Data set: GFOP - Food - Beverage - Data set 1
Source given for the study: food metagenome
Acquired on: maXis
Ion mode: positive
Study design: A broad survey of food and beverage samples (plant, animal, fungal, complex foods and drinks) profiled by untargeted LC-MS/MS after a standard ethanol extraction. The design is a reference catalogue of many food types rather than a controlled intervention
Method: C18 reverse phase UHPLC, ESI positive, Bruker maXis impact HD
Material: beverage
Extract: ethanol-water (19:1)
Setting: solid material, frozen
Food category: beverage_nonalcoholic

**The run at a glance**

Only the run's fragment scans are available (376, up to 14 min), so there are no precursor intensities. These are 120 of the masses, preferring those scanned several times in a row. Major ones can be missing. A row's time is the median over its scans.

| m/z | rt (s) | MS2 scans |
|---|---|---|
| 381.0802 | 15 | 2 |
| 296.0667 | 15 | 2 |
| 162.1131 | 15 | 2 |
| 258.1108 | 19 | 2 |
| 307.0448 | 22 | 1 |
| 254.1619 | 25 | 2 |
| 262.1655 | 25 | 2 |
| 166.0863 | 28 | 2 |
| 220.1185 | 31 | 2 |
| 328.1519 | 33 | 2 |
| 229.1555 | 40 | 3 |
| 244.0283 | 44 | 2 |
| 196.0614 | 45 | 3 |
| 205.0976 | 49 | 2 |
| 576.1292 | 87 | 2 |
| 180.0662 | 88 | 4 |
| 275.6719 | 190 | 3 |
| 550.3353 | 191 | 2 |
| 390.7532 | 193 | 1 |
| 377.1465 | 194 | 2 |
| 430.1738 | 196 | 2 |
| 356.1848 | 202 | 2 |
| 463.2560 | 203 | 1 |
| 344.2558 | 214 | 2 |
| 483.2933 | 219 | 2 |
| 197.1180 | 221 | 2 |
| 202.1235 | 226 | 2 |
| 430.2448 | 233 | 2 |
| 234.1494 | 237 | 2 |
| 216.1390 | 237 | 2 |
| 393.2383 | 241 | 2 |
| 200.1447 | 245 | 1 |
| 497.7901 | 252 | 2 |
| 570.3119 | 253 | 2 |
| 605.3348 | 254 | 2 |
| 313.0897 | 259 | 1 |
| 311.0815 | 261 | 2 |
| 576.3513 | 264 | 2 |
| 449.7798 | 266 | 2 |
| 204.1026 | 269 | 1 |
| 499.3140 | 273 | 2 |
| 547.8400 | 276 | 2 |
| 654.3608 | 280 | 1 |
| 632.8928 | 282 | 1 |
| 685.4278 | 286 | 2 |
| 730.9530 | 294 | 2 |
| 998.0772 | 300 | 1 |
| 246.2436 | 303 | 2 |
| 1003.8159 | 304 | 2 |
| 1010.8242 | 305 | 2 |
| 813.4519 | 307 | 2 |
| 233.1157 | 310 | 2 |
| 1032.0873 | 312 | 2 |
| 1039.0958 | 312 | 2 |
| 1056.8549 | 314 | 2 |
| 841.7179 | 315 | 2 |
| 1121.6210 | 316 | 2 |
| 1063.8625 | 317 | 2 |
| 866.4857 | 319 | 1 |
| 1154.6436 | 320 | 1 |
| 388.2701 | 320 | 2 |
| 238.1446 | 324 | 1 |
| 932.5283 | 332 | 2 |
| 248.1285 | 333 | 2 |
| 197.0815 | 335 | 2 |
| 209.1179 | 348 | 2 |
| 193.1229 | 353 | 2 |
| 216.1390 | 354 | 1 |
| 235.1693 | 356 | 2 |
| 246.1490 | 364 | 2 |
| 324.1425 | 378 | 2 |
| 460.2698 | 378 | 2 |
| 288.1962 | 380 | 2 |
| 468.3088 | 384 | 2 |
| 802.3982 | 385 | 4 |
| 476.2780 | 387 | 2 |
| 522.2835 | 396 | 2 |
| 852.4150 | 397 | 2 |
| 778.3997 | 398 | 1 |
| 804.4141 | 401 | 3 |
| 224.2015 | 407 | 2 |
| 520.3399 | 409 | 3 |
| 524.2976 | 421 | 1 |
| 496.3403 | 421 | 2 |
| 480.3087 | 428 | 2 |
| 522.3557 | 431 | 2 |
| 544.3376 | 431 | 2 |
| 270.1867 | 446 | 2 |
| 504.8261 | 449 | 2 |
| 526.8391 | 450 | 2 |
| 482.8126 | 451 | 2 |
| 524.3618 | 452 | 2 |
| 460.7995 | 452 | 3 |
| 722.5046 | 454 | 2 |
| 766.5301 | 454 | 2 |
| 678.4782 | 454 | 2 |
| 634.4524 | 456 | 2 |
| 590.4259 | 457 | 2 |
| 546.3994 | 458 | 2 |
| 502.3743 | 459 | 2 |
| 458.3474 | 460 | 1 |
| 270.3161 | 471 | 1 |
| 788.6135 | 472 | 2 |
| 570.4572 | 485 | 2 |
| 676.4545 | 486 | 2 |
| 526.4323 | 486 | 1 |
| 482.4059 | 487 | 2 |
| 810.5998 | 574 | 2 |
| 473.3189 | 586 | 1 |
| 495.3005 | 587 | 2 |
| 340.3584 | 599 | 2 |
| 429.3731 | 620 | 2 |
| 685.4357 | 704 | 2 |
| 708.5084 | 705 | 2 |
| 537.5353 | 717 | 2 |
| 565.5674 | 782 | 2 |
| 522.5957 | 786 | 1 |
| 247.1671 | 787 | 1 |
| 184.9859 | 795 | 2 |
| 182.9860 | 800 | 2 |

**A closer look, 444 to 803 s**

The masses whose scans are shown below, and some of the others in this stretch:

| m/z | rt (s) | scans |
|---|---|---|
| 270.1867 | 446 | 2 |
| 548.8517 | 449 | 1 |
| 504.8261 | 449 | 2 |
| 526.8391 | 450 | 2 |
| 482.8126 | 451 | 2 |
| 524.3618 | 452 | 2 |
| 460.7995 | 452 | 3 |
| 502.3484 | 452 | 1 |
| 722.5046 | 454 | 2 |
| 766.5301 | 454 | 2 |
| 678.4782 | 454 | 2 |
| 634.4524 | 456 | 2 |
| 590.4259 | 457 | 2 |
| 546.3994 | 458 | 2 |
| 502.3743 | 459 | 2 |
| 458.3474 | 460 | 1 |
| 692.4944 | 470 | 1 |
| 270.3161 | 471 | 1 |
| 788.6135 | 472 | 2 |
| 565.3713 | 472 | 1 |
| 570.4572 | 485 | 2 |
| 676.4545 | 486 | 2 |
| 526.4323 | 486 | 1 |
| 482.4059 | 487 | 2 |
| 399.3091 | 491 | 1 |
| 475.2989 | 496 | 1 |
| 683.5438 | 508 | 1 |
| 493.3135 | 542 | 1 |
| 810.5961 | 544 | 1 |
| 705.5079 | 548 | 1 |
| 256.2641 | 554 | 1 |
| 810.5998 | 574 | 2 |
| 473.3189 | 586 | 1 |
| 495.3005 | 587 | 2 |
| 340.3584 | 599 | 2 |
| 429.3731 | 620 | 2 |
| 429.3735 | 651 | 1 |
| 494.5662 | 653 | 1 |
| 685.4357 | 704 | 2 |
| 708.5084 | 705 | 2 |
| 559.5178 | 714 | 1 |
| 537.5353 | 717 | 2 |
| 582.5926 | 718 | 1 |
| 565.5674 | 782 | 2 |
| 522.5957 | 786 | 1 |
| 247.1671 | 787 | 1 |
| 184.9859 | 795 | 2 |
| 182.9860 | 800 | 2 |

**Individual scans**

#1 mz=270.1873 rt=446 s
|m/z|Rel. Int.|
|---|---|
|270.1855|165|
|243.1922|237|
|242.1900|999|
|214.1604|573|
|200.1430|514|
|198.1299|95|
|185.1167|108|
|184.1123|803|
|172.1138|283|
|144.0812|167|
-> Ion C18H24NO+, likely [M+H]+ of C18H23NO; structure open.
Annotated peaks:
- 270.1855 = C18H24NO+ (precursor)
- 242.1900 = C17H24N+ (CO lost)
- 214.1604 = C15H20N+ (C3H4O lost)
- 200.1430 = C14H18N+ (C4H6O lost)
- 198.1299 = C14H16N+ (C4H8O lost)
- 184.1123 = C13H14N+ (C5H10O lost)
- 172.1138 = C12H14N+ (C6H10O lost)
- 144.0812 = C10H10N+

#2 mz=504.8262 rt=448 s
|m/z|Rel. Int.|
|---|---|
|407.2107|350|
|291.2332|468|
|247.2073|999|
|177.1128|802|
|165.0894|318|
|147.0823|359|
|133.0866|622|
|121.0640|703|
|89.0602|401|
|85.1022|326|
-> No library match. No confident formula. Fragments with one fitting formula: 89.0602 C4H9O2+, 85.1022 C6H13+. Commonly read as 89.0602 (polyethylene glycol unit), though other structures fit.

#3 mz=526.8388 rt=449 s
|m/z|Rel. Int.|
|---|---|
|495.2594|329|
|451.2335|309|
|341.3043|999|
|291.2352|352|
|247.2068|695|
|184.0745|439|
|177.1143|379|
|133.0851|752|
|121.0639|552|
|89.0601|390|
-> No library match. No confident formula. Fragments with one fitting formula: 89.0601 C4H9O2+. Commonly read as 89.0601 (polyethylene glycol unit), though other structures fit.

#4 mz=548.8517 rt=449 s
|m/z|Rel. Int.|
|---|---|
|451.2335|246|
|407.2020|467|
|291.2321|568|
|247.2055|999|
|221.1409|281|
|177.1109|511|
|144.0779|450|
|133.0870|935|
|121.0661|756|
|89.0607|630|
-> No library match. No confident formula. Fragments with one fitting formula: 121.0661 C8H9O+, 89.0607 C4H9O2+. Commonly read as 89.0607 (polyethylene glycol unit), though other structures fit.

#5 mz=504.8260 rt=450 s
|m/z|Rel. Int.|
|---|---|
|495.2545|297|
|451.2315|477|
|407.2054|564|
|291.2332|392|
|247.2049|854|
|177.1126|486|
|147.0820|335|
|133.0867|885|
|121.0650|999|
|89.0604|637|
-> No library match. No confident formula. Fragments with one fitting formula: 89.0604 C4H9O2+. Commonly read as 89.0604 (polyethylene glycol unit), though other structures fit.

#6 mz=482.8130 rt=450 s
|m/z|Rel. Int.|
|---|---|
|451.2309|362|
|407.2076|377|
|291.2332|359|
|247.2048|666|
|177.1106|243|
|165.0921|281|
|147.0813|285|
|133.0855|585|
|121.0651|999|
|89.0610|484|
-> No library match. No confident formula. Fragments with one fitting formula: 89.0610 C4H9O2+. Commonly read as 89.0610 (polyethylene glycol unit), though other structures fit.

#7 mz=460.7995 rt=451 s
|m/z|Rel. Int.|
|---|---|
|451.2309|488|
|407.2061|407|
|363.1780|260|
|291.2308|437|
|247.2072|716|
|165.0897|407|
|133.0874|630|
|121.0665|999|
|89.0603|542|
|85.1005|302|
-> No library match. No confident formula. Fragments with one fitting formula: 121.0665 C8H9O+, 89.0603 C4H9O2+, 85.1005 C6H13+. Commonly read as 89.0603 (polyethylene glycol unit), though other structures fit.

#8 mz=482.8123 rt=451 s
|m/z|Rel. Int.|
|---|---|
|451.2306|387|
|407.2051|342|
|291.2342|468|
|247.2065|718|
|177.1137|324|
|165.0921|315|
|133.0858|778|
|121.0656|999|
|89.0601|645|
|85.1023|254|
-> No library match. No confident formula. Fragments with one fitting formula: 89.0601 C4H9O2+, 85.1023 C6H13+. Commonly read as 89.0601 (polyethylene glycol unit), though other structures fit.

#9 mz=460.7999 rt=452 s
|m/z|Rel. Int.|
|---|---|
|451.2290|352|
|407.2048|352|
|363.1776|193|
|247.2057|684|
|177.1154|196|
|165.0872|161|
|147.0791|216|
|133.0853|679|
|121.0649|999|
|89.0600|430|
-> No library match. No confident formula. Fragments with one fitting formula: 89.0600 C4H9O2+. Commonly read as 89.0600 (polyethylene glycol unit), though other structures fit.

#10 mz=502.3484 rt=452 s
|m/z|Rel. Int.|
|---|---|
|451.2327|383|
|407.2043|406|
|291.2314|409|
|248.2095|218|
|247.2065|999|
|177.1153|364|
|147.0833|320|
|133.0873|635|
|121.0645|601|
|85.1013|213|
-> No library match. No confident formula. Fragments with one fitting formula: 85.1013 C6H13+.

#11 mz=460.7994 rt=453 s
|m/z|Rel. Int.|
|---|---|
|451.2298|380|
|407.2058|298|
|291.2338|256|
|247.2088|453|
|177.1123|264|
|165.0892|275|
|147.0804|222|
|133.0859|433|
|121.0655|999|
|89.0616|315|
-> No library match. No confident formula.

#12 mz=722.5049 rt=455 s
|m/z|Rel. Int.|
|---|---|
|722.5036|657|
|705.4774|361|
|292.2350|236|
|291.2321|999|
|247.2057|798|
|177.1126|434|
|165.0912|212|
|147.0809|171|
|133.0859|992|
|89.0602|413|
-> Tentatively CCCCCCCCCc1ccc(OCCOCCOCCOCCOCCOCCOCCOCCOCCOCCOCCO)cc1 or a related isomer (C37H68O12, [M+NH4]+).
Candidates for C37H68O12 [M+NH4]+, with the chance of each:
- CCCCCCCCCc1ccc(OCCOCCOCCOCCOCCOCCOCCOCCOCCOCCOCCO)cc1 0.27
- CCCCCCC(C)(C)c1ccc(OCCOCCOCCOCCOCCOCCOCCOCCOCCOCCOCCO)cc1 0.14
- CCC(C)CCC(CC)c1ccc(OCCOCCOCCOCCOCCOCCOCCOCCOCCOCCOCCO)cc1 0.03
- something else 0.56
Annotated peaks:
- 722.5036 = C37H72NO12+ (precursor)
- 705.4774 = C37H69O12+ (NH3 lost)
- 291.2321 = C19H31O2+
- 247.2057 = C17H27O+
- 177.1126 = C8H17O4+
- 165.0912 = C10H13O2+
- 147.0809 = C10H11O+
- 133.0859 = C6H13O3+
- 89.0602 = C4H9O2+

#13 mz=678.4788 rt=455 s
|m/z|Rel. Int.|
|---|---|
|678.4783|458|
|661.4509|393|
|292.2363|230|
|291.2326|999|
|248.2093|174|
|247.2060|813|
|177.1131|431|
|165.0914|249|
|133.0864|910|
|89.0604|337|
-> Tentatively CCCCCCCCCc1ccc(OCCOCCOCCOCCOCCOCCOCCOCCOCCOCCO)cc1 or a related isomer (C35H64O11, [M+NH4]+).
Candidates for C35H64O11 [M+NH4]+, with the chance of each:
- CCCCCCCCCc1ccc(OCCOCCOCCOCCOCCOCCOCCOCCOCCOCCO)cc1 0.27
- CCCCCCC(C)(C)c1ccc(OCCOCCOCCOCCOCCOCCOCCOCCOCCOCCO)cc1 0.16
- CC(C)CC(C)CC(C)c1ccc(OCCOCCOCCOCCOCCOCCOCCOCCOCCOCCO)cc1 0.04
- something else 0.53
Annotated peaks:
- 678.4783 = C35H68NO11+ (precursor)
- 661.4509 = C35H65O11+ (NH3 lost)
- 291.2326 = C19H31O2+
- 247.2060 = C17H27O+
- 177.1131 = C8H17O4+
- 165.0914 = C10H13O2+
- 133.0864 = C6H13O3+
- 89.0604 = C4H9O2+

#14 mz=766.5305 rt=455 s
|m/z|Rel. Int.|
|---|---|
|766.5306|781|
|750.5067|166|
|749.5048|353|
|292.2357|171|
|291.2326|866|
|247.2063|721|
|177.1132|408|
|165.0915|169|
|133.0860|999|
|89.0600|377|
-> Ion formula probably C39H76NO13+.
Candidates for C39H72O13 [M+NH4]+, with the chance of each:
- CCCCCCCCCc1ccc(OCCOCCOCCOCCOCCOCCOCCOCCOCCOCCOCCOCCO)cc1 0.48
- something else 0.52
Annotated peaks:
- 766.5306 = C39H76NO13+ (precursor)
- 749.5048 = C39H73O13+ (NH3 lost)
- 291.2326 = C19H31O2+
- 247.2063 = C17H27O+
- 177.1132 = C8H17O4+
- 165.0915 = C10H13O2+
- 133.0860 = C6H13O3+
- 89.0600 = C4H9O2+

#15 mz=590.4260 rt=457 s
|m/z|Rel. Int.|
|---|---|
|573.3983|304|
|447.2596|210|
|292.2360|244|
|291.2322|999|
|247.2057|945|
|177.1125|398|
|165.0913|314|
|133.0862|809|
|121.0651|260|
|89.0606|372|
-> Tentatively CCCCCCCCCc1ccc(OCCOCCOCCOCCOCCOCCOCCOCCO)cc1 or a related isomer (C31H56O9, [M+NH4]+). Class: Benzene and substituted derivatives.
Candidates for C31H56O9 [M+NH4]+, with the chance of each:
- CCCCCCC(C)(C)c1ccc(OCCOCCOCCOCCOCCOCCOCCOCCO)cc1 0.19
- CCCCCCCCCc1ccc(OCCOCCOCCOCCOCCOCCOCCOCCO)cc1 0.19
- something else 0.62
Annotated peaks:
- 573.3983 = C31H57O9+ (NH3 lost)
- 447.2596 = C22H39O9+
- 291.2322 = C19H31O2+
- 247.2057 = C17H27O+
- 165.0913 = C10H13O2+
- 121.0651 = C8H9O+

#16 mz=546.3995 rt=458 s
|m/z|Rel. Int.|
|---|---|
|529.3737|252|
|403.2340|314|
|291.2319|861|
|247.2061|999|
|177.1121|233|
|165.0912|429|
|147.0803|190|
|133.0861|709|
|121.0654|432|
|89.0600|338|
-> Tentatively CCCCCCCCCc1ccc(OCCOCCOCCOCCOCCOCCOCCO)cc1 or a related isomer (C29H52O8, [M+NH4]+).
Candidates for C29H52O8 [M+NH4]+, with the chance of each:
- CCCCCCCCCc1ccc(OCCOCCOCCOCCOCCOCCOCCO)cc1 0.21
- CCCCCCC(C)(C)c1ccc(OCCOCCOCCOCCOCCOCCOCCO)cc1 0.17
- something else 0.62
Annotated peaks:
- 529.3737 = C29H53O8+ (NH3 lost)
- 403.2340 = C20H35O8+
- 291.2319 = C19H31O2+
- 247.2061 = C17H27O+
- 165.0912 = C10H13O2+
- 147.0803 = C10H11O+
- 121.0654 = C8H9O+

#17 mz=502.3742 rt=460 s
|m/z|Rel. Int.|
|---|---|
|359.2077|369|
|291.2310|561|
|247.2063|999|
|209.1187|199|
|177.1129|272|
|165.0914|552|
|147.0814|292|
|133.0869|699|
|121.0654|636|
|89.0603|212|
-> Tentatively CCCCCCCCCc1ccc(OCCOCCOCCOCCOCCOCCO)cc1 or a related isomer (C27H48O7, [M+NH4]+). Class: Benzene and substituted derivatives.
Candidates for C27H48O7 [M+NH4]+, with the chance of each:
- CCCCCCCCCc1ccc(OCCOCCOCCOCCOCCOCCO)cc1 0.37
- CCCCCCC(C)(C)c1ccc(OCCOCCOCCOCCOCCOCCO)cc1 0.29
- CCC(C)CCC(CC)c1ccc(OCCOCCOCCOCCOCCOCCO)cc1 0.04
- something else 0.30
Annotated peaks:
- 359.2077 = C18H31O7+
- 247.2063 = C17H27O+
- 209.1187 = C12H17O3+
- 165.0914 = C10H13O2+
- 147.0814 = C10H11O+
- 121.0654 = C8H9O+

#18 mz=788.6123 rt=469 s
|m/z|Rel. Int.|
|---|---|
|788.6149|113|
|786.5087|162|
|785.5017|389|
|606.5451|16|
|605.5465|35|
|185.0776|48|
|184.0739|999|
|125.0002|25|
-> Ion C44H87NO8P+, likely [M+H]+ of C44H86NO8P; structure open. Class: Glycerophospholipids.
Annotated peaks:
- 788.6149 = C44H87NO8P+ (precursor)
- 184.0739 = C5H15NO4P+

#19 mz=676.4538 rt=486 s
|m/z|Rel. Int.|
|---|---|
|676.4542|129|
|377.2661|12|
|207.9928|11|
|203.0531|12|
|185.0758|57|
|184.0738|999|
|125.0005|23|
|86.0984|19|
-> Ion formula probably C35H67NO9P+. Class: Glycerophospholipids.
Annotated peaks:
- 676.4542 = C35H67NO9P+ (precursor)
- 184.0738 = C5H15NO4P+

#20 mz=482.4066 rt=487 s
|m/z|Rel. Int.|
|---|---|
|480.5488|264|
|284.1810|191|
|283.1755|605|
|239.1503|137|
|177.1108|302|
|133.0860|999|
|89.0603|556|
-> Ion C25H56NO7+, likely [M+NH4]+ of C25H52O7; structure open. Class: Organooxygen compounds.
Candidates for C25H52O7 [M+NH4]+, with the chance of each:
- CCCCCCCCCCCCCOCCOCCOCCOCCOCCOCCO 0.27
- CCCCCCCCCCCC(C)OCCOCCOCCOCCOCCOCCO (in silico) 0.08
- something else 0.65
Annotated peaks:
- 283.1755 = C12H27O7+
- 239.1503 = C10H23O6+

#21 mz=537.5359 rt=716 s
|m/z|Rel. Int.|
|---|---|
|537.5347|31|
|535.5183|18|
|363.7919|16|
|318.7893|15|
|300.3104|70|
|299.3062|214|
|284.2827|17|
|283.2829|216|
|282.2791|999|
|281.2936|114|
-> Tentatively N-[2-(hexadecanoylamino)ethyl]hexadecanamide, CCCCCCCCCCCCCCCC(=O)NCCNC(=O)CCCCCCCCCCCCCCC or a related isomer (C34H68N2O2, [M+H]+).
Annotated peaks:
- 537.5347 = C34H69N2O2+ (precursor)
- 299.3062 = C18H39N2O+
- 282.2791 = C18H36NO+

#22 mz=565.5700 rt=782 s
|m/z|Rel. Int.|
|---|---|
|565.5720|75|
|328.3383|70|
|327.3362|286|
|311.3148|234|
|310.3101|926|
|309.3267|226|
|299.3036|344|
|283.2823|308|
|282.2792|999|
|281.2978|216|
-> Tentatively N-[2-(hexadecanoylamino)ethyl]octadecanamide, CCCCCCCCCCCCCCCCCC(=O)NCCNC(=O)CCCCCCCCCCCCCCC or a related isomer (C36H72N2O2, [M+H]+). Class: Fatty Acyls.
Annotated peaks:
- 565.5720 = C36H73N2O2+ (precursor)
- 327.3362 = C20H43N2O+
- 310.3101 = C20H40NO+
- 309.3267 = C20H41N2+
- 282.2792 = C18H36NO+
- 281.2978 = C18H37N2+

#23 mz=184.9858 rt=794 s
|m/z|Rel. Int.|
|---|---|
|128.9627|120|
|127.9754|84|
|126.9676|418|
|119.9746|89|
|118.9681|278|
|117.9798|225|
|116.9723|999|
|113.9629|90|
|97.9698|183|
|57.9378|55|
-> Reads as inorganic or metal-containing ion.

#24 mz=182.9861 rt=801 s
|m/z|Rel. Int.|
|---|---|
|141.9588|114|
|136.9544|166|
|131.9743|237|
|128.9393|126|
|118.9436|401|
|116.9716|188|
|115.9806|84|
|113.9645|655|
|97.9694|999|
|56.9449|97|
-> Reads as inorganic or metal-containing ion.

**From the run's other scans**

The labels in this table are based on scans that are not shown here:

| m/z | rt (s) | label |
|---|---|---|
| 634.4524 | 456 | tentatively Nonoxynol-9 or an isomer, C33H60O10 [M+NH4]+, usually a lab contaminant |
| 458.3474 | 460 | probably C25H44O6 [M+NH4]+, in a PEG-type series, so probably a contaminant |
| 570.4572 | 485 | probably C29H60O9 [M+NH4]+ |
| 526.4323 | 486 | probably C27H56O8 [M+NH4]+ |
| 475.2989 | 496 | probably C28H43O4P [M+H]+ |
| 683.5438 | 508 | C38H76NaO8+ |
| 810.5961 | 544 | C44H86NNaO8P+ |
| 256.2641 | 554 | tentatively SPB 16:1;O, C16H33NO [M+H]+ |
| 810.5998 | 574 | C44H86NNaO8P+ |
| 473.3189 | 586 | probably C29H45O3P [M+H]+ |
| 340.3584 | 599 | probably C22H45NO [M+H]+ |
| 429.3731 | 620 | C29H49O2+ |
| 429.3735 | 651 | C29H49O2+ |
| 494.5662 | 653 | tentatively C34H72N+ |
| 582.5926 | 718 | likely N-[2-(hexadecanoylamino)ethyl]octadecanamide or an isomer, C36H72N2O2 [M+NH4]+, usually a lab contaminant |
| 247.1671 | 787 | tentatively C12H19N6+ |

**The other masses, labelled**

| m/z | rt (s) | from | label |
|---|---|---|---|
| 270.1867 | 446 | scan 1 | probably C18H23NO [M+H]+ |
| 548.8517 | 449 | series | probably a PEG-type polymer or detergent, one of a series with steps of C2H4O |
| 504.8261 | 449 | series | probably a PEG-type polymer or detergent, one of a series with steps of C2H4O |
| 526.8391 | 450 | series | probably a PEG-type polymer or detergent, one of a series with steps of C2H4O |
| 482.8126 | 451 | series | probably a PEG-type polymer or detergent, one of a series with steps of C2H4O |
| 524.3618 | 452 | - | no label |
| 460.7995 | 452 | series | probably a PEG-type polymer or detergent, one of a series with steps of C2H4O |
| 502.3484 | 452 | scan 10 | no label |
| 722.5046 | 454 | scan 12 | tentatively CCCCCCCCCc1ccc(OCCOCCOCCOCCOCCOCCOCCOCCOCCOCCOCCO)cc1 or an isomer, C37H68O12 [M+NH4]+, usually a lab contaminant |
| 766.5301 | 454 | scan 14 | tentatively C39H76NO13+, in a PEG-type series, so probably a contaminant |
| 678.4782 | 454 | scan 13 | tentatively CCCCCCCCCc1ccc(OCCOCCOCCOCCOCCOCCOCCOCCOCCOCCO)cc1 or an isomer, C35H64O11 [M+NH4]+, usually a lab contaminant |
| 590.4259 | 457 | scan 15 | tentatively CCCCCCCCCc1ccc(OCCOCCOCCOCCOCCOCCOCCOCCO)cc1 or an isomer, C31H56O9 [M+NH4]+, usually a lab contaminant |
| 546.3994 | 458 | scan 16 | tentatively CCCCCCCCCc1ccc(OCCOCCOCCOCCOCCOCCOCCO)cc1 or an isomer, C29H52O8 [M+NH4]+, usually a lab contaminant |
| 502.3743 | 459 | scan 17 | tentatively CCCCCCCCCc1ccc(OCCOCCOCCOCCOCCOCCO)cc1 or an isomer, C27H48O7 [M+NH4]+, usually a lab contaminant |
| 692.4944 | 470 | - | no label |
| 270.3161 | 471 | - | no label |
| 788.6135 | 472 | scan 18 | probably C44H86NO8P [M+H]+ |
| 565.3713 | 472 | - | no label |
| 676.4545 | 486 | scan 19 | tentatively C35H67NO9P+ |
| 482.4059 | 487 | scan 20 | probably C25H52O7 [M+NH4]+ |
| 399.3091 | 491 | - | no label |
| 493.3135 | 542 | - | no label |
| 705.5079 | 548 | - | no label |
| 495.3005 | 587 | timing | probably [M+Na]+ of the molecule that gives 473.3189 (C29H45O3P) |
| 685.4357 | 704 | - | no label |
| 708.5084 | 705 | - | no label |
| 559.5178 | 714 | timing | probably [M+Na]+ of the molecule that gives 537.5353 (tentatively N-[2-(hexadecanoylamino)ethyl]hexadecanamide or an isomer), usually a lab contaminant |
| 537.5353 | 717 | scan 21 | tentatively N-[2-(hexadecanoylamino)ethyl]hexadecanamide or an isomer, C34H68N2O2 [M+H]+, usually a lab contaminant |
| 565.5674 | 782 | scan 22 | tentatively N-[2-(hexadecanoylamino)ethyl]octadecanamide or an isomer, C36H72N2O2 [M+H]+, usually a lab contaminant |
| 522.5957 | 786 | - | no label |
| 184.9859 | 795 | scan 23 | probably an inorganic or metal-containing ion |
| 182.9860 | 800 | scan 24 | probably an inorganic or metal-containing ion |

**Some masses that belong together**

- At 586 s, 2 masses probably come from one molecule, C29H45O3P: 473.3189 [M+H]+ and 495.3005 [M+Na]+.
- At 717 s, 2 masses probably come from one molecule, tentatively N-[2-(hexadecanoylamino)ethyl]hexadecanamide or an isomer (C34H68N2O2), usually a lab contaminant: 537.5353 [M+H]+ and 559.5178 [M+Na]+.